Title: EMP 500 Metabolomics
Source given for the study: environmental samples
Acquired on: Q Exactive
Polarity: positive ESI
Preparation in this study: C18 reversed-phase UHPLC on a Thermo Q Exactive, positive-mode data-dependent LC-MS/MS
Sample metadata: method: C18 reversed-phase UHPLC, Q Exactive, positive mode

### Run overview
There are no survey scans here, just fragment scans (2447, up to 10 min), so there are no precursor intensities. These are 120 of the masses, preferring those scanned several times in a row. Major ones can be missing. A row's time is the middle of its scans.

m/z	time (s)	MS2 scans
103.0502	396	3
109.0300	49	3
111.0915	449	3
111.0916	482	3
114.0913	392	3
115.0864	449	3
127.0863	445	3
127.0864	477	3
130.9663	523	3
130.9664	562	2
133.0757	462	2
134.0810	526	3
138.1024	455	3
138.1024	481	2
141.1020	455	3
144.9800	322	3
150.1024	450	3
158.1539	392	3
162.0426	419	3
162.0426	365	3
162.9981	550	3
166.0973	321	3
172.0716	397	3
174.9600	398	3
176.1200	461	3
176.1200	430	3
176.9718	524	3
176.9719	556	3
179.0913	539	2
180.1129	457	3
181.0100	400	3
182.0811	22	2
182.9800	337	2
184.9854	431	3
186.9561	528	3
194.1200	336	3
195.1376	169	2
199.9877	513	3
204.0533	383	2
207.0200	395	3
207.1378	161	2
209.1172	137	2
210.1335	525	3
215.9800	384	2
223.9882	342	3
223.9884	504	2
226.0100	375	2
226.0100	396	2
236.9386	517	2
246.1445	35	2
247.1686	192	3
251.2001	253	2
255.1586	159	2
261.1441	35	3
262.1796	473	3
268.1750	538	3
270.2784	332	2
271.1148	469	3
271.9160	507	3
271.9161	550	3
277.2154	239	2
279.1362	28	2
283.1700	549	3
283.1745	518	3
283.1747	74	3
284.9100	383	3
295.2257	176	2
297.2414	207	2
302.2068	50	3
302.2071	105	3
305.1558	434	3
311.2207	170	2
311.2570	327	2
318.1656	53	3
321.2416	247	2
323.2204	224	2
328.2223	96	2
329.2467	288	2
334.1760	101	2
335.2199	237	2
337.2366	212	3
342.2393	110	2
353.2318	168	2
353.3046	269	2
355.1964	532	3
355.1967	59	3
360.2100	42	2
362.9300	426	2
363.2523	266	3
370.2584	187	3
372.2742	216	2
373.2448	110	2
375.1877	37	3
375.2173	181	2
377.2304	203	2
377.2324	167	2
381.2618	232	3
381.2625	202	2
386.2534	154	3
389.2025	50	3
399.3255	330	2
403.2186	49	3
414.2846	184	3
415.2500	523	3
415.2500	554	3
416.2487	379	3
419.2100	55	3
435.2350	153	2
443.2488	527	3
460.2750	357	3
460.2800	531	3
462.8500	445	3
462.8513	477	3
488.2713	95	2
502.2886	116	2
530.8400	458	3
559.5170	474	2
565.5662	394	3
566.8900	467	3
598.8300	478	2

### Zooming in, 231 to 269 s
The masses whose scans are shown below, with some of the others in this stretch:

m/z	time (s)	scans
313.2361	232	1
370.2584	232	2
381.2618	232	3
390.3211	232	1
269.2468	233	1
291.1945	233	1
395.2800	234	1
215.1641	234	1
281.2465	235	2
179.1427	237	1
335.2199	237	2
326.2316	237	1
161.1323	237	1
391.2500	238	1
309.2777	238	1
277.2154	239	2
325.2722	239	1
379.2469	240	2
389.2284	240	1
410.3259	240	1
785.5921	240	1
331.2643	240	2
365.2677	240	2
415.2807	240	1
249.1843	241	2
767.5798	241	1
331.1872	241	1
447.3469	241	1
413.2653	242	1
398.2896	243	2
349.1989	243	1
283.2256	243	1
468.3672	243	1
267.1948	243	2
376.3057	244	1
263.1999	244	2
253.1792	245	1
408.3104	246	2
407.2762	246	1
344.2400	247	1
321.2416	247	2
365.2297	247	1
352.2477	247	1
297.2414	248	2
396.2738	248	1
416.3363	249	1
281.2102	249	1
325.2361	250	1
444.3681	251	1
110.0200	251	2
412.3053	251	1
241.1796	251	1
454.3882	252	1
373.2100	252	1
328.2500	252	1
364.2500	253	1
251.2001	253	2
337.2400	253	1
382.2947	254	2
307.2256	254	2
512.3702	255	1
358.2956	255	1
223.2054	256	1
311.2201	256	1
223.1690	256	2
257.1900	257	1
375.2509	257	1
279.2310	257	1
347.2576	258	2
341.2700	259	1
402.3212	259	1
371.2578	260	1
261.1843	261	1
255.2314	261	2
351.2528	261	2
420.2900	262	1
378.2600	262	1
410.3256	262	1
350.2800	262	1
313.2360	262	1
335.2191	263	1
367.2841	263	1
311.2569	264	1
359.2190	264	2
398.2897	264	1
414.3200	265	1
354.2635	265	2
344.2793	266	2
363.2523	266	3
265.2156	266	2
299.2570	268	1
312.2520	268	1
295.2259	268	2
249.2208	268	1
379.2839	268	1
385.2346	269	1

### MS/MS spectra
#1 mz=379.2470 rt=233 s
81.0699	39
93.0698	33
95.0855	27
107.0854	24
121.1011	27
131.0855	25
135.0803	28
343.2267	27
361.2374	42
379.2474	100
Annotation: Likely formula C22H34O5 ([M+H]+, ion C22H35O5+). (p = 0.84). Class: Fatty Acyls.
Annotated peaks: 81.0699 C6H9+; 93.0698 C7H9+; 95.0855 C7H11+; 107.0854 C8H11+; 131.0855 C10H11+; 135.0803 C9H11O+; 343.2267 C22H31O3+ loss of 2 H2O; 361.2374 C22H33O4+ loss of H2O; 379.2474 precursor
Structure candidates for C22H34O5 [M+H]+, most likely first: CC(=O)OCC1=CC(=O)CC2C1(C)CCC(C)C2(C)CCC(C)CC(=O)O: 8%; something else: 92%

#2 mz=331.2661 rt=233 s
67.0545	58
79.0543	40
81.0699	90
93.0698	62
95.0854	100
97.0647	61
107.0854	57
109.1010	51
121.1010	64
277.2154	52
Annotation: Formula candidates: C19H39O2S+, score 0.56. The first would be C19H38O2S as [M+H]+. Assuming C19H39O2S+: peaks explained: 109.1010 C8H13+, 107.0854 C8H11+, 97.0647 C6H9O+, 95.0854 C7H11+, 93.0698 C7H9+, 81.0699 C6H9+, 79.0543 C6H7+, 67.0545 C5H7+. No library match.

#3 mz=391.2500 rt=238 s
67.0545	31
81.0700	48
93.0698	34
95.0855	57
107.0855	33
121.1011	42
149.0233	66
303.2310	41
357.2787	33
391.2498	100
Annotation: Small ions: 107.0855 C8H11+, 95.0855 C7H11+, 93.0698 C7H9+, 81.0700 C6H9+, 67.0545 C5H7+. Formula candidates: C20H39O5S+, score 0.21. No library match.

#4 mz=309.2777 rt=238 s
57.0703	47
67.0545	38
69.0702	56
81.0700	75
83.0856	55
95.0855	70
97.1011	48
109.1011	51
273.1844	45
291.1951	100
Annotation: Ion formula C20H37O2+; adduct and structure open. (p = 1.00). Class: Fatty Acyls.
Annotated peaks: 57.0703 C4H9+; 67.0545 C5H7+; 69.0702 C5H9+; 81.0700 C6H9+; 83.0856 C6H11+; 95.0855 C7H11+; 97.1011 C7H13+; 109.1011 C8H13+

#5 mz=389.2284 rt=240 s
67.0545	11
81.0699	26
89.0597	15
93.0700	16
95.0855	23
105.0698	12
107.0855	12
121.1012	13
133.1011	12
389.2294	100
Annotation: Ion C21H34NaO5+; neutral C21H34O5, RDBE 5; structure open.
Annotated peaks: 67.0545 C5H7+; 81.0699 C6H9+; 93.0700 C7H9+; 95.0855 C7H11+; 105.0698 C8H9+; 107.0855 C8H11+; 133.1011 C10H13+; 389.2294 precursor

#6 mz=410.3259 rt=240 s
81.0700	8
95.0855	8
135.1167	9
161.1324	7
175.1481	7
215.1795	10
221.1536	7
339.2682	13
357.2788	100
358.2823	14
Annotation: Deoxycholic acid, C24H40O4, [M+NH4]+, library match (level 2). SMILES CC(CCC(=O)O)C1CCC2C3CCC4CC(O)CCC4(C)C3CC(O)C12C The isomer ChenoDeoxyCholic acid (CC(CCC(=O)O)C1CCC2C3C(O)CC4CC(O)CCC4(C)C3CCC12C) fits about as well.
Annotated peaks: 81.0700 C6H9+; 95.0855 C7H11+; 135.1167 C10H15+; 161.1324 C12H17+; 175.1481 C13H19+; 215.1795 C16H23+; 221.1536 C14H21O2+; 339.2682 C24H35O+; 357.2788 C24H37O2+ loss of 2 H2O + NH3

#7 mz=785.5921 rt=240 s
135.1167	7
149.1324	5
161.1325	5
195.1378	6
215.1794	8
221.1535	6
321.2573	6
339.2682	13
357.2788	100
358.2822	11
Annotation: Comes out with scan 6, and together they fit one molecule, C24H40O4, as [M+NH4]+ there and [2M+H]+ here. So this ion is probably C48H81O8+.
Annotated peaks: 135.1167 C10H15+; 149.1324 C11H17+; 161.1325 C12H17+; 195.1378 C12H19O2+; 215.1794 C16H23+; 221.1535 C14H21O2+; 321.2573 C24H33+; 339.2682 C24H35O+; 357.2788 C24H37O2+

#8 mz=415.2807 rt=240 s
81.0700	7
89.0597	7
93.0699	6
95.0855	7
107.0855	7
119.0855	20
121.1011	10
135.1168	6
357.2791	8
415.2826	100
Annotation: Elutes with scan 6, and the two masses fit one molecule, C24H40O4, as [M+NH4]+ there and [M+Na]+ here. That would make the ion C24H40NaO4+.
Annotated peaks: 81.0700 C6H9+; 93.0699 C7H9+; 95.0855 C7H11+; 107.0855 C8H11+; 119.0855 C9H11+; 135.1168 C10H15+; 357.2791 C24H37O2+; 415.2826 precursor

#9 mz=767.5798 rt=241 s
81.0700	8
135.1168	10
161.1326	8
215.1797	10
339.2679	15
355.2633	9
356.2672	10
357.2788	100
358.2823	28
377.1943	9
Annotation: [M+H]+ of C48H78O7; a weak lead is CC(CCC(=O)OC1CCC2(C)C(CCC3C2CC(O)C2(C)C(C(C)CCC(=O)O)CCC32)C1)C1CCC2C3CCC4CC(O)CCC4(C)C3CC(O)C12C or something close to it. (p = 0.51). Class: Steroids and steroid derivatives.
Annotated peaks: 81.0700 C6H9+; 135.1168 C10H15+; 161.1326 C12H17+; 215.1797 C16H23+; 339.2679 C24H35O+; 355.2633 C24H35O2+; 357.2788 C24H37O2+; 377.1943 C21H29O6+

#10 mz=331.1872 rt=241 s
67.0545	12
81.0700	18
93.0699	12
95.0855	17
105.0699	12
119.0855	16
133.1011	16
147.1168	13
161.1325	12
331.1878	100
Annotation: Likely formula C18H28O4 ([M+Na]+, ion C18H28NaO4+). Another ion of the same compound would help confirm this. (p = 0.85).
Annotated peaks: 67.0545 C5H7+; 81.0700 C6H9+; 93.0699 C7H9+; 95.0855 C7H11+; 105.0699 C8H9+; 119.0855 C9H11+; 133.1011 C10H13+; 147.1168 C11H15+; 161.1325 C12H17+; 331.1878 precursor

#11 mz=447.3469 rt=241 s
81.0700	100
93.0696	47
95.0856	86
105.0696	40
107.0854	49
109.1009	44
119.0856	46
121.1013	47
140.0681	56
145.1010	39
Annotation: Tentative composition C28H47O4+. Another ion of the same compound would help confirm this. (p = 0.84).
Annotated peaks: 81.0700 C6H9+; 93.0696 C7H9+; 95.0856 C7H11+; 105.0696 C8H9+; 107.0854 C8H11+; 109.1009 C8H13+; 119.0856 C9H11+; 145.1010 C11H13+

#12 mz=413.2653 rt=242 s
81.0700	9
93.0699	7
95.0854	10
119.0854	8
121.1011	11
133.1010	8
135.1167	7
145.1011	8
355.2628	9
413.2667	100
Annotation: Likely formula C24H38O4 ([M+Na]+, ion C24H38NaO4+). (p = 0.92).
Annotated peaks: 81.0700 C6H9+; 93.0699 C7H9+; 95.0854 C7H11+; 119.0854 C9H11+; 133.1010 C10H13+; 135.1167 C10H15+; 145.1011 C11H13+; 413.2667 precursor
Structure candidates for C24H38O4 [M+Na]+, most likely first: Apocholic acid, CC(CCC(=O)O)C1CCC2=C3CCC4CC(O)CCC4(C)C3CC(O)C21C: 21%; 3a,7k-chenodeoxy-cholic-acid, CC(CCC(=O)O)C1CCC2C3C(=O)CC4CC(O)CCC4(C)C3CCC12C: 19%; 6beta-Hydroxy-3-oxo-5beta-cholan-24-oic Acid, CC(CCC(=O)O)C1CCC2C3CC(O)C4CC(=O)CCC4(C)C3CCC12C: 6%; 3beta-Hydroxy-11-oxo-5beta-cholan-24-oic Acid, CC(CCC(=O)O)C1CCC2C3CCC4CC(O)CCC4(C)C3C(=O)CC12C: 6%; something else: 48%

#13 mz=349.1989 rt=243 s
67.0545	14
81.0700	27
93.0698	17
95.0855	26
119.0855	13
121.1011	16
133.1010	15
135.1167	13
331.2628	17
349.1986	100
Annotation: Tentative composition C20H29O5+. A better scan would help confirm this. (p = 0.78).
Annotated peaks: 67.0545 C5H7+; 81.0700 C6H9+; 93.0698 C7H9+; 95.0855 C7H11+; 119.0855 C9H11+; 133.1010 C10H13+; 135.1167 C10H15+; 349.1986 precursor

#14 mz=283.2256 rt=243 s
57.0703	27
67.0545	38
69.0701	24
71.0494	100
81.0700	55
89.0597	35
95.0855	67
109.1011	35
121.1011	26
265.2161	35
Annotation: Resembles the [M+H]+ spectrum of FA 18:2 (m/z 281.2475); the precursor differs by +O -CH2. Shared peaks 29, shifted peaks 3. Formula C17H30O3, [M+H]+. The formula is firmer than the structure.
Annotated peaks: 57.0703 C4H9+; 67.0545 C5H7+; 69.0701 C5H9+; 71.0494 C4H7O+; 81.0700 C6H9+; 95.0855 C7H11+; 109.1011 C8H13+

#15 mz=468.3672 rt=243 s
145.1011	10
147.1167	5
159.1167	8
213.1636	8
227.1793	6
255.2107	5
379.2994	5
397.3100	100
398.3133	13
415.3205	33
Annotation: Neutral formula C27H46O5 ([M+NH4]+); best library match trihydroxycholestanoic acid, SMILES CC(CCCC(C)C1CCC2C3C(O)CC4CC(O)CCC4(C)C3CC(O)C12C)C(=O)O.
Annotated peaks: 145.1011 C11H13+; 147.1167 C11H15+; 159.1167 C12H15+; 213.1636 C16H21+; 227.1793 C17H23+; 255.2107 C19H27+; 379.2994 C27H39O+; 397.3100 C27H41O2+; 415.3205 C27H43O3+ loss of 2 H2O + NH3

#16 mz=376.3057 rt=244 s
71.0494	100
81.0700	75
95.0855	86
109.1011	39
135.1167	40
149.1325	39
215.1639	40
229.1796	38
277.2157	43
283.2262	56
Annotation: Tentative composition C20H42NO5+. (p = 0.57).
Annotated peaks: 71.0494 C4H7O+; 81.0700 C6H9+; 95.0855 C7H11+; 109.1011 C8H13+; 135.1167 C10H15+; 149.1325 C11H17+; 215.1639 C12H23O3+; 229.1796 C13H25O3+; 277.2157 C18H29O2+; 283.2262 C17H31O3+

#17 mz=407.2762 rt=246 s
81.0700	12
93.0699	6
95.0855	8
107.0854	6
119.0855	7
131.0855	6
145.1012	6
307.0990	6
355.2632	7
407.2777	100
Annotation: Tentative composition C24H39O5+. (p = 0.50).
Annotated peaks: 81.0700 C6H9+; 93.0699 C7H9+; 95.0855 C7H11+; 107.0854 C8H11+; 119.0855 C9H11+; 131.0855 C10H11+; 145.1012 C11H13+; 407.2777 precursor

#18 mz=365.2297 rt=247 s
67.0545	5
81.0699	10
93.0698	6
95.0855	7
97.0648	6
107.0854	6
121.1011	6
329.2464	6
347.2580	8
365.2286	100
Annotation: Small ions: 107.0854 C8H11+, 95.0855 C7H11+, 93.0698 C7H9+, 81.0699 C6H9+, 67.0545 C5H7+. Formula: undetermined. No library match.

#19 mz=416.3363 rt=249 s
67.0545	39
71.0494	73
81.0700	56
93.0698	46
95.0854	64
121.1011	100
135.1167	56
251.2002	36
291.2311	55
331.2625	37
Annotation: Likely formula C23H42O5 ([M+NH4]+, ion C23H46NO5+). (p = 0.89).
Annotated peaks: 67.0545 C5H7+; 71.0494 C4H7O+; 81.0700 C6H9+; 93.0698 C7H9+; 95.0854 C7H11+; 135.1167 C10H15+; 331.2625 C22H35O2+

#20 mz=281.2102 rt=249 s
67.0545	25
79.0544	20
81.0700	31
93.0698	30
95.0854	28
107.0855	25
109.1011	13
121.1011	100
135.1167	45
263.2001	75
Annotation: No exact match. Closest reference: FA 18:2;O3 ([M+H-2H2O]+ 293.2111), shifted by -12.0000 (-C). (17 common, 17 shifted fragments) Ion formula C17H29O3+. The scaffold is a hypothesis.
Annotated peaks: 67.0545 C5H7+; 79.0544 C6H7+; 81.0700 C6H9+; 93.0698 C7H9+; 95.0854 C7H11+; 107.0855 C8H11+; 109.1011 C8H13+; 135.1167 C10H15+; 263.2001 C17H27O2+ loss of H2O

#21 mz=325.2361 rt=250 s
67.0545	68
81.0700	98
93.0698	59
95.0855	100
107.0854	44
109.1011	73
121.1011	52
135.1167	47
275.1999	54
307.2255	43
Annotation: Likely formula C19H32O4 ([M+H]+, ion C19H33O4+). A better scan would help confirm this. (p = 0.74).
Annotated peaks: 67.0545 C5H7+; 81.0700 C6H9+; 93.0698 C7H9+; 95.0855 C7H11+; 107.0854 C8H11+; 109.1011 C8H13+; 135.1167 C10H15+; 275.1999 C18H27O2+; 307.2255 C19H31O3+ loss of H2O

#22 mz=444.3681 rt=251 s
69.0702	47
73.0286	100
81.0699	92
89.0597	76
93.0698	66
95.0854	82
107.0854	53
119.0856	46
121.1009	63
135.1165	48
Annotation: Tentative composition C25H50NO5+. A better scan would help confirm this. (p = 0.79).
Annotated peaks: 69.0702 C5H9+; 73.0286 C3H5O2+; 81.0699 C6H9+; 93.0698 C7H9+; 95.0854 C7H11+; 107.0854 C8H11+; 119.0856 C9H11+; 135.1165 C10H15+

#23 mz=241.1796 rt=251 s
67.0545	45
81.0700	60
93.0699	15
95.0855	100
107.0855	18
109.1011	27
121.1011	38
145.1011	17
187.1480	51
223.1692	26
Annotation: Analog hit: FA 18:2;O3 | [M+H-H2O]+ | delta -70.0419 | -C4H6O. (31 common, 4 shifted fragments) That gives C14H25O3+. The formula is firmer than the structure.
Annotated peaks: 67.0545 C5H7+; 81.0700 C6H9+; 93.0699 C7H9+; 95.0855 C7H11+; 107.0855 C8H11+; 109.1011 C8H13+; 145.1011 C11H13+; 187.1480 C14H19+ loss of 3 H2O; 223.1692 C14H23O2+ loss of H2O

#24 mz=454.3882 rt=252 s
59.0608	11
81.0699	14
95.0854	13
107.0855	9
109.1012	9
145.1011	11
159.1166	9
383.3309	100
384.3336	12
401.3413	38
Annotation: 5beta-cholestane-3alpha,7alpha,12alpha,26-tetrol, CC(CO)CCCC(C)C1CCC2C3C(O)CC4CC(O)CCC4(C)C3CC(O)C12C or a close isomer (C27H48O4, [M+NH4]+). (p = 0.92). Class: Steroids and steroid derivatives.
Annotated peaks: 81.0699 C6H9+; 95.0854 C7H11+; 107.0855 C8H11+; 109.1012 C8H13+; 145.1011 C11H13+; 159.1166 C12H15+; 383.3309 C27H43O+; 401.3413 C27H45O2+ loss of 2 H2O + NH3
Structure candidates for C27H48O4 [M+NH4]+, most likely first: 5beta-cholestane-3alpha,7alpha,12alpha,26-tetrol, CC(CO)CCCC(C)C1CCC2C3C(O)CC4CC(O)CCC4(C)C3CC(O)C12C: 41%; 5beta-Cholestane-3alpha,7alpha,12alpha,23-tetrol, CC(C)CC(O)CC(C)C1CCC2C3C(O)CC4CC(O)CCC4(C)C3CC(O)C12C: 5%; Cholestane-3,7,12,25-tetrol, CC(CCCC(C)(C)O)C1CCC2C3C(O)CC4CC(O)CCC4(C)C3CC(O)C12C: 4%; 5alpha-Cholestane-3alpha,7alpha,16alpha,26-tetrol, CC(CO)CCCC(C)C1C(O)CC2C3C(O)CC4CC(O)CCC4(C)C3CCC21C: 4%; 5beta-cholestane-3alpha,7alpha,12alpha,24-tetrol, CC(C)C(O)CCC(C)C1CCC2C3C(O)CC4CC(O)CCC4(C)C3CC(O)C12C: 3%; something else: 43%

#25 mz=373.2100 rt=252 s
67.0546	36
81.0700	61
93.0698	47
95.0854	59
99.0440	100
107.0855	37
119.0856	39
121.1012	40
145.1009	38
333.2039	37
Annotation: Small ions: 145.1009 C11H13+, 119.0856 C9H11+, 107.0855 C8H11+, 95.0854 C7H11+, 93.0698 C7H9+, 81.0700 C6H9+, 67.0546 C5H7+. Formula: undetermined. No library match.

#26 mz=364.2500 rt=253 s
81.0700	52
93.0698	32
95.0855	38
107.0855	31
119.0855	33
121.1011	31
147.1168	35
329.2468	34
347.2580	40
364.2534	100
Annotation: Likely formula C21H30O4 ([M+NH4]+, ion C21H34NO4+). A better scan would help confirm this. (p = 0.85).
Annotated peaks: 81.0700 C6H9+; 93.0698 C7H9+; 95.0855 C7H11+; 107.0855 C8H11+; 119.0855 C9H11+; 147.1168 C11H15+

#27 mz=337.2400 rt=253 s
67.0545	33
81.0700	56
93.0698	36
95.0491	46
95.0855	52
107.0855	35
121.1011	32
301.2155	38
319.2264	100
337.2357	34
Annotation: Small ions: 107.0855 C8H11+, 95.0855 C7H11+, 93.0698 C7H9+, 81.0700 C6H9+, 67.0545 C5H7+. Formula: undetermined. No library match.

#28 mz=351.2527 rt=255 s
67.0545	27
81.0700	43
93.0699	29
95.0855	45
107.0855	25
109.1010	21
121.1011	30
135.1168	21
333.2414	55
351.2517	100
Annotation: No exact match. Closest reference: FA 18:2;O3 ([M+H-2H2O]+ 293.2111), shifted by +58.0419 (+C3H6O). 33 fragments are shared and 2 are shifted. Ion formula C21H35O4+. Treat the relationship as a lead only.
Annotated peaks: 67.0545 C5H7+; 81.0700 C6H9+; 93.0699 C7H9+; 95.0855 C7H11+; 107.0855 C8H11+; 109.1010 C8H13+; 135.1168 C10H15+; 333.2414 C21H33O3+ loss of H2O; 351.2517 precursor

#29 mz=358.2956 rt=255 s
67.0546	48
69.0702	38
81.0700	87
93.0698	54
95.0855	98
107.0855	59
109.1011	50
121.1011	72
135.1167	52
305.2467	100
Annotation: Likely formula C20H36O4 ([M+NH4]+, ion C20H40NO4+). (p = 0.77).
Annotated peaks: 67.0546 C5H7+; 69.0702 C5H9+; 81.0700 C6H9+; 93.0698 C7H9+; 95.0855 C7H11+; 107.0855 C8H11+; 109.1011 C8H13+; 135.1167 C10H15+; 305.2467 C20H33O2+ loss of 2 H2O + NH3

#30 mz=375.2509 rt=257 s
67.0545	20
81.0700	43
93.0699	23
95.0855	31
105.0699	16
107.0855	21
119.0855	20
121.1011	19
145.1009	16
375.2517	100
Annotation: Likely formula C21H36O4 ([M+Na]+, ion C21H36NaO4+). A better scan would help confirm this. (p = 0.74).
Annotated peaks: 67.0545 C5H7+; 81.0700 C6H9+; 93.0699 C7H9+; 95.0855 C7H11+; 105.0699 C8H9+; 107.0855 C8H11+; 119.0855 C9H11+; 145.1009 C11H13+; 375.2517 precursor

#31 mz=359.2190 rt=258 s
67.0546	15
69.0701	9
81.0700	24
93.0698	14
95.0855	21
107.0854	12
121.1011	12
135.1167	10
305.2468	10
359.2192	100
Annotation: Likely formula C20H32O4 ([M+Na]+, ion C20H32NaO4+). (p = 0.80).
Annotated peaks: 67.0546 C5H7+; 69.0701 C5H9+; 81.0700 C6H9+; 93.0698 C7H9+; 95.0855 C7H11+; 107.0854 C8H11+; 135.1167 C10H15+; 359.2192 precursor

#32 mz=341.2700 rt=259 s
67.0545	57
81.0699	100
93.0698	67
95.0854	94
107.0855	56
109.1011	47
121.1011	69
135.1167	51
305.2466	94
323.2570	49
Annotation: Appears at about the same time as scan 29, and together they fit one molecule, C20H36O4, as [M+NH4]+ there and [M+H]+ here. So this ion is probably C20H37O4+.
Annotated peaks: 67.0545 C5H7+; 81.0699 C6H9+; 93.0698 C7H9+; 95.0854 C7H11+; 107.0855 C8H11+; 109.1011 C8H13+; 135.1167 C10H15+; 305.2466 C20H33O2+ loss of 2 H2O; 323.2570 C20H35O3+ loss of H2O

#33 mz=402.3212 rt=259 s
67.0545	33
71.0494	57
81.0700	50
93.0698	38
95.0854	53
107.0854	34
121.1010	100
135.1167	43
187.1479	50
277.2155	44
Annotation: Likely formula C22H40O5 ([M+NH4]+, ion C22H44NO5+). A better scan would help confirm this. (p = 0.72).
Annotated peaks: 67.0545 C5H7+; 71.0494 C4H7O+; 81.0700 C6H9+; 93.0698 C7H9+; 95.0854 C7H11+; 107.0854 C8H11+; 135.1167 C10H15+; 187.1479 C14H19+

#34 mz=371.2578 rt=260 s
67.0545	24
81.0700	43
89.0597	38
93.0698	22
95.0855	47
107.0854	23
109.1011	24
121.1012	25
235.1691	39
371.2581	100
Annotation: [M+H]+ of C24H34O3; a weak lead is 3-oxochola-4,6-dien-24-oate, CC(CCC(=O)O)C1CCC2C3C=CC4=CC(=O)CCC4(C)C3CCC12C or something close to it. (p = 0.62). Class: Steroids and steroid derivatives.
Annotated peaks: 67.0545 C5H7+; 81.0700 C6H9+; 93.0698 C7H9+; 95.0855 C7H11+; 107.0854 C8H11+; 109.1011 C8H13+; 235.1691 C15H23O2+; 371.2581 precursor
Structure candidates for C24H34O3 [M+H]+, most likely first: 3-oxochola-4,6-dien-24-oate, CC(CCC(=O)O)C1CCC2C3C=CC4=CC(=O)CCC4(C)C3CCC12C: 47%; CC(CCC(=O)O)C1CCC2C3C=CC4=CCCC(=O)C4(C)C3CCC12C: 10%; CC(CC(=O)O)C1CCC2C3C=CC4=CC(=O)CC(C)C4(C)C3CCC12C: 6%; something else: 37%

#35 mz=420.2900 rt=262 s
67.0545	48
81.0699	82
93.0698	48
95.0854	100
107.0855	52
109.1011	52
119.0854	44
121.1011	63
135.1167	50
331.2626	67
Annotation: Tentative composition C25H42NO2S+. Possibly formed in the source. (p = 0.56).
Annotated peaks: 67.0545 C5H7+; 81.0699 C6H9+; 93.0698 C7H9+; 95.0854 C7H11+; 107.0855 C8H11+; 109.1011 C8H13+; 119.0854 C9H11+; 135.1167 C10H15+; 331.2626 C22H35O2+ loss of C3H7NS

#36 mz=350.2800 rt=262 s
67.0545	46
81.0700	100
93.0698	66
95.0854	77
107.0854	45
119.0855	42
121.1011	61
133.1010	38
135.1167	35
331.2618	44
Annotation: Formula candidates: C20H36N3O2+, score 0.84. The first would be C20H35N3O2 as [M+H]+. Assuming C20H36N3O2+: fragment formulas: 135.1167 C10H15+, 133.1010 C10H13+, 119.0855 C9H11+, 107.0854 C8H11+, 95.0854 C7H11+, 93.0698 C7H9+, 81.0700 C6H9+, 67.0545 C5H7+. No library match.

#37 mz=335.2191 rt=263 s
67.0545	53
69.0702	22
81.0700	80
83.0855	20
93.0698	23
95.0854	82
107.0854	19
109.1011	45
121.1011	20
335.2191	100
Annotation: Likely formula C18H32O4 ([M+Na]+, ion C18H32NaO4+). (p = 0.74).
Annotated peaks: 67.0545 C5H7+; 69.0702 C5H9+; 81.0700 C6H9+; 83.0855 C6H11+; 93.0698 C7H9+; 95.0854 C7H11+; 107.0854 C8H11+; 109.1011 C8H13+; 335.2191 precursor

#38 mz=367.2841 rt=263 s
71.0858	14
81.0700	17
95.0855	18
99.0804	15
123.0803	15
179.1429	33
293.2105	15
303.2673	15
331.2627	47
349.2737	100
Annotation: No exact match. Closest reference: FA 18:2;O ([M+H]+ 297.2424), shifted by +70.0419 (+C4H6O). 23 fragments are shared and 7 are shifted. Ion C22H39O4+, neutral C22H38O4. The scaffold is a hypothesis.
Annotated peaks: 81.0700 C6H9+; 95.0855 C7H11+; 99.0804 C6H11O+; 179.1429 C12H19O+; 293.2105 C18H29O3+ loss of C4H10O; 303.2673 C21H35O+ loss of CH2O2 + H2O; 331.2627 C22H35O2+ loss of 2 H2O; 349.2737 C22H37O3+ loss of H2O

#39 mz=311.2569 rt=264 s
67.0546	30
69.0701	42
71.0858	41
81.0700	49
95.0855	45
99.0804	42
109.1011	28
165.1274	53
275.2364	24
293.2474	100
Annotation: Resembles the [M+H-H2O]+ spectrum of 8-hydroxy-8-(3-octyloxiran-2-yl)octanoic acid (CCCCCCCCC1OC1C(O)CCCCCCC(=O)O, m/z 297.2424); the precursor differs by +CH2. (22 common, 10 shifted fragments) Ion formula C19H35O3+. Treat the relationship as a lead only.
Annotated peaks: 67.0546 C5H7+; 69.0701 C5H9+; 71.0858 C5H11+; 81.0700 C6H9+; 95.0855 C7H11+; 99.0804 C6H11O+; 109.1011 C8H13+; 275.2364 C19H31O+ loss of 2 H2O; 293.2474 C19H33O2+ loss of H2O

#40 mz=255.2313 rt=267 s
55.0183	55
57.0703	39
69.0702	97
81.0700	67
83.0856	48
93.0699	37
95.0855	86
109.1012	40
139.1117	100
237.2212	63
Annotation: Ion formula C16H31O2+; adduct and structure open. (p = 1.00).
Annotated peaks: 55.0183 C3H3O+; 57.0703 C4H9+; 69.0702 C5H9+; 81.0700 C6H9+; 83.0856 C6H11+; 93.0699 C7H9+; 95.0855 C7H11+; 109.1012 C8H13+; 139.1117 C9H15O+; 237.2212 C16H29O+ loss of H2O

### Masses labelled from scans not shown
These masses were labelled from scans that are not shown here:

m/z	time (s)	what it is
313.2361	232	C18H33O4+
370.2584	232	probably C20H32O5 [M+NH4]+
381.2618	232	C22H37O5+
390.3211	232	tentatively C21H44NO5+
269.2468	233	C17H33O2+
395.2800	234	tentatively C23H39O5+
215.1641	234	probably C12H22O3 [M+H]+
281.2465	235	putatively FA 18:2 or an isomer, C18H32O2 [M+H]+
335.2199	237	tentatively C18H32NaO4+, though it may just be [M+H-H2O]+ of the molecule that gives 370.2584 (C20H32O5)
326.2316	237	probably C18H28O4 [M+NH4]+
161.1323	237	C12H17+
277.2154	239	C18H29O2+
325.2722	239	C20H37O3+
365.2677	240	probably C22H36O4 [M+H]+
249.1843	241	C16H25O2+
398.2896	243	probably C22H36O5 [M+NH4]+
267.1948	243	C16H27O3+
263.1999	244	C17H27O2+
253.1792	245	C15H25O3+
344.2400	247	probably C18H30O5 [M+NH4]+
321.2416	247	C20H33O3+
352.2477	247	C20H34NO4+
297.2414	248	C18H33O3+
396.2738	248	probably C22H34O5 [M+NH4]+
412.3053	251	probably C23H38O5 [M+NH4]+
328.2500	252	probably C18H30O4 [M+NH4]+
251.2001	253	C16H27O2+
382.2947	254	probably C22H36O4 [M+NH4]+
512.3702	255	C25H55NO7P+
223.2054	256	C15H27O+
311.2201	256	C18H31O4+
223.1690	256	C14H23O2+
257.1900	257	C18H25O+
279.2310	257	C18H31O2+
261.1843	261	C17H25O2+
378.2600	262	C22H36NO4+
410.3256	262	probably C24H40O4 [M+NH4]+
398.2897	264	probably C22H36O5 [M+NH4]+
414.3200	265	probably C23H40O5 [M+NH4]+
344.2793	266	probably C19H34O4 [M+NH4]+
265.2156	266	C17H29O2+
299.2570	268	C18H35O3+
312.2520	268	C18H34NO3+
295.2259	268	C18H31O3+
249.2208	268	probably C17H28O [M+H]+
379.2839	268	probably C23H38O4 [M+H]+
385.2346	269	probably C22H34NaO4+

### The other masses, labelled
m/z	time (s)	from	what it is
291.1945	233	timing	probably [M+H-H2O]+ of the molecule that gives 326.2316 (C18H28O4)
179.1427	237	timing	probably [M+H-2H2O]+ of the molecule that gives 215.1641 (C12H22O3)
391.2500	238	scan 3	unknown
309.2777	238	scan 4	C20H37O2+
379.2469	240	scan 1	probably C22H34O5 [M+H]+
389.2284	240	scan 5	C21H34NaO5+
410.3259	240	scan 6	putatively Deoxycholic acid or an isomer, C24H40O4 [M+NH4]+
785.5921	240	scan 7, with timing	probably [2M+H]+ of the molecule that gives 410.3259 (putatively Deoxycholic acid or an isomer)
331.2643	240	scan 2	unknown
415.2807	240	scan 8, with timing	probably [M+Na]+ of the molecule that gives 410.3259 (putatively Deoxycholic acid or an isomer)
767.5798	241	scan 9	tentatively CC(CCC(=O)OC1CCC2(C)C(CCC3C2CC(O)C2(C)C(C(C)CCC(=O)O)CCC32)C1)C1CCC2C3CCC4CC(O)CCC4(C)C3CC(O)C12C or an isomer, C48H78O7 [M+H]+
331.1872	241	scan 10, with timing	probably [M+Na]+ of the molecule that gives 326.2316 (C18H28O4)
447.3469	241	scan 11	tentatively C28H47O4+
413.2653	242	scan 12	probably C24H38O4 [M+Na]+
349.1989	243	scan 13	tentatively C20H29O5+
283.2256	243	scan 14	probably C17H30O3 [M+H]+
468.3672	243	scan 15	putatively trihydroxycholestanoic acid, C27H46O5 [M+NH4]+
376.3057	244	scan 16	tentatively C20H42NO5+
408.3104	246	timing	probably [M+NH4]+ of the molecule that gives 413.2653 (C24H38O4)
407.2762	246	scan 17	tentatively C24H39O5+
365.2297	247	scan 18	unknown
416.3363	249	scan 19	probably C23H42O5 [M+NH4]+
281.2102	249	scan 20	C17H29O3+
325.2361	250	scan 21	probably C19H32O4 [M+H]+
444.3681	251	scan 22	tentatively C25H50NO5+
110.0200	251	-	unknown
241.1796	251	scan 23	C14H25O3+
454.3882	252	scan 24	5beta-cholestane-3alpha,7alpha,12alpha,26-tetrol or an isomer, C27H48O4 [M+NH4]+
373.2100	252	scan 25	unknown
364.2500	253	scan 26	probably C21H30O4 [M+NH4]+
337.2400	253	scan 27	unknown
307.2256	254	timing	probably [M+H-H2O]+ of the molecule that gives 325.2361 (C19H32O4)
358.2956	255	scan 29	probably C20H36O4 [M+NH4]+
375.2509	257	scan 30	probably C21H36O4 [M+Na]+
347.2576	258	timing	probably [M+H-H2O]+ of the molecule that gives 382.2947 (C22H36O4)
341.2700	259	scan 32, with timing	probably [M+H]+ of the molecule that gives 358.2956 (C20H36O4)
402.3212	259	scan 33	probably C22H40O5 [M+NH4]+
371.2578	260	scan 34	tentatively 3-oxochola-4,6-dien-24-oate or an isomer, C24H34O3 [M+H]+
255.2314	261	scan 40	C16H31O2+
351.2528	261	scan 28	C21H35O4+
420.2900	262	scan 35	tentatively C25H42NO2S+
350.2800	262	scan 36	unknown
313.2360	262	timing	probably [M+H]+ of the molecule that gives 335.2191 (C18H32O4)
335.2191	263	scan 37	probably C18H32O4 [M+Na]+
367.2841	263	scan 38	probably C22H38O4 [M+H]+
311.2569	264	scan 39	C19H35O3+
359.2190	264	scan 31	probably C20H32O4 [M+Na]+
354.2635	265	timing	probably [M+NH4]+ of the molecule that gives 359.2190 (C20H32O4)
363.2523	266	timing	probably [M+H-H2O]+ of the molecule that gives 398.2897 (C22H36O5)

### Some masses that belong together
- At 234 s, 2 masses probably come from one molecule, C12H22O3: 215.1641 [M+H]+ and 179.1427 [M+H-2H2O]+.
- At 237 s, 3 masses probably come from one molecule, C18H28O4: 326.2316 [M+NH4]+, 331.1872 [M+Na]+ and 291.1945 [M+H-H2O]+.
- At 240 s, 3 masses probably come from one molecule, putatively Deoxycholic acid or an isomer (C24H40O4): 410.3259 [M+NH4]+, 415.2807 [M+Na]+ and 785.5921 [2M+H]+.
- At 242 s, 2 masses probably come from one molecule, C24H38O4: 413.2653 [M+Na]+ and 408.3104 [M+NH4]+.
- At 250 s, 2 masses probably come from one molecule, C19H32O4: 325.2361 [M+H]+ and 307.2256 [M+H-H2O]+.
- At 254 s, 2 masses probably come from one molecule, C22H36O4: 382.2947 [M+NH4]+ and 347.2576 [M+H-H2O]+.
- At 255 s, 2 masses probably come from one molecule, C20H36O4: 358.2956 [M+NH4]+ and 341.2700 [M+H]+.
- At 263 s, 2 masses probably come from one molecule, C18H32O4: 335.2191 [M+Na]+ and 313.2360 [M+H]+.
- At 264 s, 2 masses probably come from one molecule, C20H32O4: 359.2190 [M+Na]+ and 354.2635 [M+NH4]+.
- At 264 s, 2 masses probably come from one molecule, C22H36O5: 398.2897 [M+NH4]+ and 363.2523 [M+H-H2O]+.